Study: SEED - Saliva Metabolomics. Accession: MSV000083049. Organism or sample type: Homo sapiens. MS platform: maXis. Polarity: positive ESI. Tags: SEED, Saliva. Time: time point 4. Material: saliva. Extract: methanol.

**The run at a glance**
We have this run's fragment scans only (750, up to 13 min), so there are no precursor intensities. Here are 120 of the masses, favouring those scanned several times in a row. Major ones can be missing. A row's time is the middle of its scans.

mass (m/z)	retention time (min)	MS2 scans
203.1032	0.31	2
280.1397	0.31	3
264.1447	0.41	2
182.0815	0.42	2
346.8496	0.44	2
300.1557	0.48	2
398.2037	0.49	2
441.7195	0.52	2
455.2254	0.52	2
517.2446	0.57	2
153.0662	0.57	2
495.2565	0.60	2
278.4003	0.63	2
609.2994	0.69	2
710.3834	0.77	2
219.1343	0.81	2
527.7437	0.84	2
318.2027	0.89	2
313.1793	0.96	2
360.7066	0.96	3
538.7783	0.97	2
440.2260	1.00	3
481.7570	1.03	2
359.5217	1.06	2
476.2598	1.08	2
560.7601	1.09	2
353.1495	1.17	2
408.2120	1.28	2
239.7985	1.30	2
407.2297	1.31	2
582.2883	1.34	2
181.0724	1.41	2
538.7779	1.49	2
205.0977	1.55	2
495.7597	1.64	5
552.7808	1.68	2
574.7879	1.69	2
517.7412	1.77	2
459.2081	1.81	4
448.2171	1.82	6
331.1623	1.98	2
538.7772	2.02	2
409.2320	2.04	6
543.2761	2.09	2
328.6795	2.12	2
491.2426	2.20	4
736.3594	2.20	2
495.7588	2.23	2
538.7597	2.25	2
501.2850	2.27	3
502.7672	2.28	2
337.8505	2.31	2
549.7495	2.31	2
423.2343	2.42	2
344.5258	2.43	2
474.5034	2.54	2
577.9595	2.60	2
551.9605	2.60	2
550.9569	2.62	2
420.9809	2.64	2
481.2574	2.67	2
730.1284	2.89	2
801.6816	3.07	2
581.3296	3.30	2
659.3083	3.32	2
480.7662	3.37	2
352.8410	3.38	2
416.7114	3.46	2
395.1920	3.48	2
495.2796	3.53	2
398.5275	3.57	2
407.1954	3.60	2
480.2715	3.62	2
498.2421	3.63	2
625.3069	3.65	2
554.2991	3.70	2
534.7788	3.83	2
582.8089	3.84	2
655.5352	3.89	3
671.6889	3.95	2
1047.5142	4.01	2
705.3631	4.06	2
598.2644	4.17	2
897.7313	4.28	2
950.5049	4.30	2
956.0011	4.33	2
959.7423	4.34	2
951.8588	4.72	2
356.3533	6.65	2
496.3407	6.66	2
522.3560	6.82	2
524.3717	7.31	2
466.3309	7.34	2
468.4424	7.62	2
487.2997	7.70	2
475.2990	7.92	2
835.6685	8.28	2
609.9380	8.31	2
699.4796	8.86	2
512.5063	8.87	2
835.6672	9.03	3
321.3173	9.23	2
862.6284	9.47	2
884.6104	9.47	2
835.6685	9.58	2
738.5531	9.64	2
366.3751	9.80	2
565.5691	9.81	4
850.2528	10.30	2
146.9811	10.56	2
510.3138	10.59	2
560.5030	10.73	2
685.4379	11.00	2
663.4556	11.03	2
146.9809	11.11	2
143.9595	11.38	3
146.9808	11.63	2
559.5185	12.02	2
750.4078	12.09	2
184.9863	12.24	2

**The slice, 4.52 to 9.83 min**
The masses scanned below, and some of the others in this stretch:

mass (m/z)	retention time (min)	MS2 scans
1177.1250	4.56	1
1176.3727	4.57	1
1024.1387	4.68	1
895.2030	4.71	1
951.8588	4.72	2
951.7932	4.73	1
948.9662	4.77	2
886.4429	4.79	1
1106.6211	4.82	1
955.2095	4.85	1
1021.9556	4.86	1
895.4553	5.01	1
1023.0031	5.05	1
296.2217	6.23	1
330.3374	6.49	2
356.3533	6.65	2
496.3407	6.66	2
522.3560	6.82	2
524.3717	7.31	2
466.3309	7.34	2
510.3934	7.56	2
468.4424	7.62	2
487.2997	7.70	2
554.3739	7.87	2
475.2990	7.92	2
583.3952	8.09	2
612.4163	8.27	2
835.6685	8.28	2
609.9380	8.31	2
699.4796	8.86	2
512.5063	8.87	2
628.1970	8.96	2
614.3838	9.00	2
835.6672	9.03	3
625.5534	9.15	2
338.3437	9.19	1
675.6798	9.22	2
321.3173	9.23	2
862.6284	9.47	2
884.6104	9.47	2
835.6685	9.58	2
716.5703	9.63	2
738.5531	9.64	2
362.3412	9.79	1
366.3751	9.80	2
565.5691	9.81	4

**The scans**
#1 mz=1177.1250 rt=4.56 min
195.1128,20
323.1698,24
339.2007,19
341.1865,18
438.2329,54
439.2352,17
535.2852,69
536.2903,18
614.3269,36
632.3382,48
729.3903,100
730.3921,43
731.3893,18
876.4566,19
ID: No confident match or formula.

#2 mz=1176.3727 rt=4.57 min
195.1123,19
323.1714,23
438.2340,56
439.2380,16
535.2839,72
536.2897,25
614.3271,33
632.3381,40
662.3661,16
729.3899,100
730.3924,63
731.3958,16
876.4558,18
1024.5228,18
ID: Unassigned.

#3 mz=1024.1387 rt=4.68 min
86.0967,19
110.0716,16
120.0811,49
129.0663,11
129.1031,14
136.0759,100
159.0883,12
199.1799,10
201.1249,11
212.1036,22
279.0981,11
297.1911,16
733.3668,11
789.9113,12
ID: Low-mass fragments fit 129.1031 C6H13N2O+, 129.0663 C5H9N2O2+, 120.0811 C8H10N+, 86.0967 C5H12N+.

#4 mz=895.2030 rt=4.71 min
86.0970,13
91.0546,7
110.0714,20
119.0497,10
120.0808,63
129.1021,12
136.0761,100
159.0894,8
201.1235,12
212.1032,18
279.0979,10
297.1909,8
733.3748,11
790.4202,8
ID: Low-mass fragments fit 120.0808 C8H10N+, 110.0714 C5H8N3+, 91.0546 C7H7+, 86.0970 C5H12N+.

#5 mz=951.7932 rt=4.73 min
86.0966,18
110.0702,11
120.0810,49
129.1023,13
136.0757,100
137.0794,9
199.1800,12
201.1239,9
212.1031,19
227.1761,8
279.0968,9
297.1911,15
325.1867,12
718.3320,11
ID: Low-mass fragments fit 120.0810 C8H10N+, 86.0966 C5H12N+.

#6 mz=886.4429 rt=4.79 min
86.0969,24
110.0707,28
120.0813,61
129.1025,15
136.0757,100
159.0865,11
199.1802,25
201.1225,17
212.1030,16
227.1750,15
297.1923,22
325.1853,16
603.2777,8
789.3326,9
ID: Low-mass fragments fit 120.0813 C8H10N+, 86.0969 C5H12N+.

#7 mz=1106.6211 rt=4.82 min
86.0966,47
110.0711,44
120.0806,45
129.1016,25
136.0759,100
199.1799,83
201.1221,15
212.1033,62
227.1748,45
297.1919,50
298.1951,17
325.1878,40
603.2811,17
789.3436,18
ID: Low-mass fragments fit 120.0806 C8H10N+, 110.0711 C5H8N3+, 86.0966 C5H12N+.

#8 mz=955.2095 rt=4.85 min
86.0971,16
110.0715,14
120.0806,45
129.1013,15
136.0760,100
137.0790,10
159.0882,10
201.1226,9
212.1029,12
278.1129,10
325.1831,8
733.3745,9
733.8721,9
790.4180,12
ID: Low-mass fragments fit 120.0806 C8H10N+, 110.0715 C5H8N3+, 86.0971 C5H12N+.

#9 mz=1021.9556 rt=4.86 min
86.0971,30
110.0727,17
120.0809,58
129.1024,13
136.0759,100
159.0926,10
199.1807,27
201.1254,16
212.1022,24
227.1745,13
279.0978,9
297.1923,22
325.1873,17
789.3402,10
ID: Low-mass fragments fit 120.0809 C8H10N+, 86.0971 C5H12N+.

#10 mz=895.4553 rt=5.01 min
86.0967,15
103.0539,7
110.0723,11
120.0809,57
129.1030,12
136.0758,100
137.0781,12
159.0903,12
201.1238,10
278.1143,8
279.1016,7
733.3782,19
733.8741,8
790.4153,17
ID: Low-mass fragments fit 129.1030 C6H13N2O+, 120.0809 C8H10N+, 103.0539 C8H7+, 86.0967 C5H12N+.

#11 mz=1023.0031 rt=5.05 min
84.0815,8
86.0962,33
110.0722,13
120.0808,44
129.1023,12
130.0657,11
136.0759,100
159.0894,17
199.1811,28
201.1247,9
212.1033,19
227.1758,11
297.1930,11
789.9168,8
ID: Low-mass fragments fit 130.0657 C9H8N+, 120.0808 C8H10N+, 86.0962 C5H12N+, 84.0815 C5H10N+.

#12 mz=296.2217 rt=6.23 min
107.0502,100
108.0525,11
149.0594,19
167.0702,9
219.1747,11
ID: Ion formula probably C17H30NO3+. Confidence 0.90.
Annotated peaks: 107.0502: C7H7O+; 149.0594: C9H9O2+; 167.0702: C9H11O3+; 219.1747: C15H23O+ (loss of C2H7NO2)

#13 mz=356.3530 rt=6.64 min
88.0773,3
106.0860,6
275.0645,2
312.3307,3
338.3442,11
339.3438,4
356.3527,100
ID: Ion formula C22H46NO2+; adduct and structure open. A better scan would help confirm this. Confidence 0.98.
Annotated peaks: 106.0860: C4H12NO2+; 338.3442: C22H44NO+ (loss of H2O); 356.3527: precursor
Candidates for C22H45NO2 [M+H]+, with the chance of each: 6-(hexadecylamino)hexanoic acid, CCCCCCCCCCCCCCCCNCCCCCC(=O)O (0.07); 22-aminodocosanoic acid, NCCCCCCCCCCCCCCCCCCCCCC(=O)O (0.03); not listed (0.90)

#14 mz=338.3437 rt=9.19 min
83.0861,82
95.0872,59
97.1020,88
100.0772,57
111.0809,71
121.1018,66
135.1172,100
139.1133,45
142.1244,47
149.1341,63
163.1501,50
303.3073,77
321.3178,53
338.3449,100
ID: Tentatively the lipid FA 22:1 amide (C22H43NO, [M+H]+). Confidence 0.55.
Annotated peaks: 83.0861: C6H11+; 97.1020: C7H13+; 111.0809: C7H11O+; 121.1018: C9H13+; 135.1172: C10H15+; 303.3073: C22H39+ (loss of H2O + NH3); 321.3178: C22H41O+ (loss of NH3); 338.3449: precursor

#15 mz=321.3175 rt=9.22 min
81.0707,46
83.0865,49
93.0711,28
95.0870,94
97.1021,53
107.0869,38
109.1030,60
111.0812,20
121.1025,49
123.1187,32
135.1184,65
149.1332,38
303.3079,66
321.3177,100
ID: Elutes with scan 14, and together they fit one molecule, C22H43NO, as [M+H]+ there and [M+H-NH3]+ here. The ion is then C22H41O+.

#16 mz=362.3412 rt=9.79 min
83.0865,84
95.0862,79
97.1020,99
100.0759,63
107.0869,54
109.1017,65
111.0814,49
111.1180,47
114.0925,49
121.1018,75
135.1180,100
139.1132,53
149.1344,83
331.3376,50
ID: Candidate ion formulas, none certain: C24H44NO+ 0.49. Low-mass fragments fit 135.1180 C10H15+, 121.1018 C9H13+, 114.0925 C6H12NO+, 111.1180 C8H15+, 111.0814 C7H11O+, 109.1017 C8H13+, 97.1020 C7H13+, 95.0862 C7H11+, 83.0865 C6H11+.

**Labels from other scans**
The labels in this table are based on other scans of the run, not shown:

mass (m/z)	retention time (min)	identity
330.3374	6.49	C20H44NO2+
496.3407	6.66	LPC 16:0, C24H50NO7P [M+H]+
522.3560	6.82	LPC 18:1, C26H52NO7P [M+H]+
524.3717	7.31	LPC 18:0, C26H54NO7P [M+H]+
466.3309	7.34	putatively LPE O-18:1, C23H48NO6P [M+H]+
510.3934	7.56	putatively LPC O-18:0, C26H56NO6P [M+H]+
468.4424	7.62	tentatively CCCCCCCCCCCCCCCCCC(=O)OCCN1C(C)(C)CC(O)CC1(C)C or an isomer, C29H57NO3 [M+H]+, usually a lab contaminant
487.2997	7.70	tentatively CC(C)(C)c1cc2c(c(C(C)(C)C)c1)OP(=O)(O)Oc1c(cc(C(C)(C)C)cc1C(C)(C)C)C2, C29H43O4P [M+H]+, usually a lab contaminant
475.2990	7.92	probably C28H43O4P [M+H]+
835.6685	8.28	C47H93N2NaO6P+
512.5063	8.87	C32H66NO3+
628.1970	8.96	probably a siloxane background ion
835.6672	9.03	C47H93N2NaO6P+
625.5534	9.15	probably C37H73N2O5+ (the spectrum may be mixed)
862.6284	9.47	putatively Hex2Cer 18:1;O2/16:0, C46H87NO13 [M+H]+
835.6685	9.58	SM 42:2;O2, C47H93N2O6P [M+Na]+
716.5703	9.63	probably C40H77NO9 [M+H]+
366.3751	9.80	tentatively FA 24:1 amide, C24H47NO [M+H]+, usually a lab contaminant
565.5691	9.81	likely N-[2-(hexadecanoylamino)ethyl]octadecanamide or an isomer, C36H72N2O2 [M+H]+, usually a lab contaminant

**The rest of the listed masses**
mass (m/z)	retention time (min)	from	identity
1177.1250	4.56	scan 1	unknown
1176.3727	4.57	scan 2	unknown
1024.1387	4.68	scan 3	unknown
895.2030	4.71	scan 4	unknown
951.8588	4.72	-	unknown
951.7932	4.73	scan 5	unknown
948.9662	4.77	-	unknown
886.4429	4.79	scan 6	unknown
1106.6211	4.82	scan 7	unknown
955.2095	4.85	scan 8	unknown
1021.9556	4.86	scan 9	unknown
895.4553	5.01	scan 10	unknown
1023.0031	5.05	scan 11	unknown
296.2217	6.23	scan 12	tentatively C17H30NO3+
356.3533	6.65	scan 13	probably C22H46NO2+
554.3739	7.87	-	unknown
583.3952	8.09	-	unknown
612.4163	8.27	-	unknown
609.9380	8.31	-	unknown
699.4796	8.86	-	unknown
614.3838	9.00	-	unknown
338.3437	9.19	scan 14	tentatively FA 22:1 amide, C22H43NO [M+H]+, usually a lab contaminant
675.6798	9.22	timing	probably [2M+H]+ of the molecule that gives 338.3437 (tentatively FA 22:1 amide), usually a lab contaminant
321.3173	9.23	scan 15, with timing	probably [M+H-NH3]+ of the molecule that gives 338.3437 (tentatively FA 22:1 amide), usually a lab contaminant
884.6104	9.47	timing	probably [M+Na]+ of the molecule that gives 862.6284 (putatively Hex2Cer 18:1;O2/16:0)
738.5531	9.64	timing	probably [M+Na]+ of the molecule that gives 716.5703 (C40H77NO9)
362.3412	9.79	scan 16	unknown

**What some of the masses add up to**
- At 9.19 min, 3 masses probably come from one molecule, tentatively FA 22:1 amide (C22H43NO), usually a lab contaminant: 338.3437 [M+H]+, 675.6798 [2M+H]+ and 321.3173 [M+H-NH3]+.
- At 9.47 min, 2 masses probably come from one molecule, putatively Hex2Cer 18:1;O2/16:0 (C46H87NO13): 862.6284 [M+H]+ and 884.6104 [M+Na]+.
- At 9.63 min, 2 masses probably come from one molecule, C40H77NO9: 716.5703 [M+H]+ and 738.5531 [M+Na]+.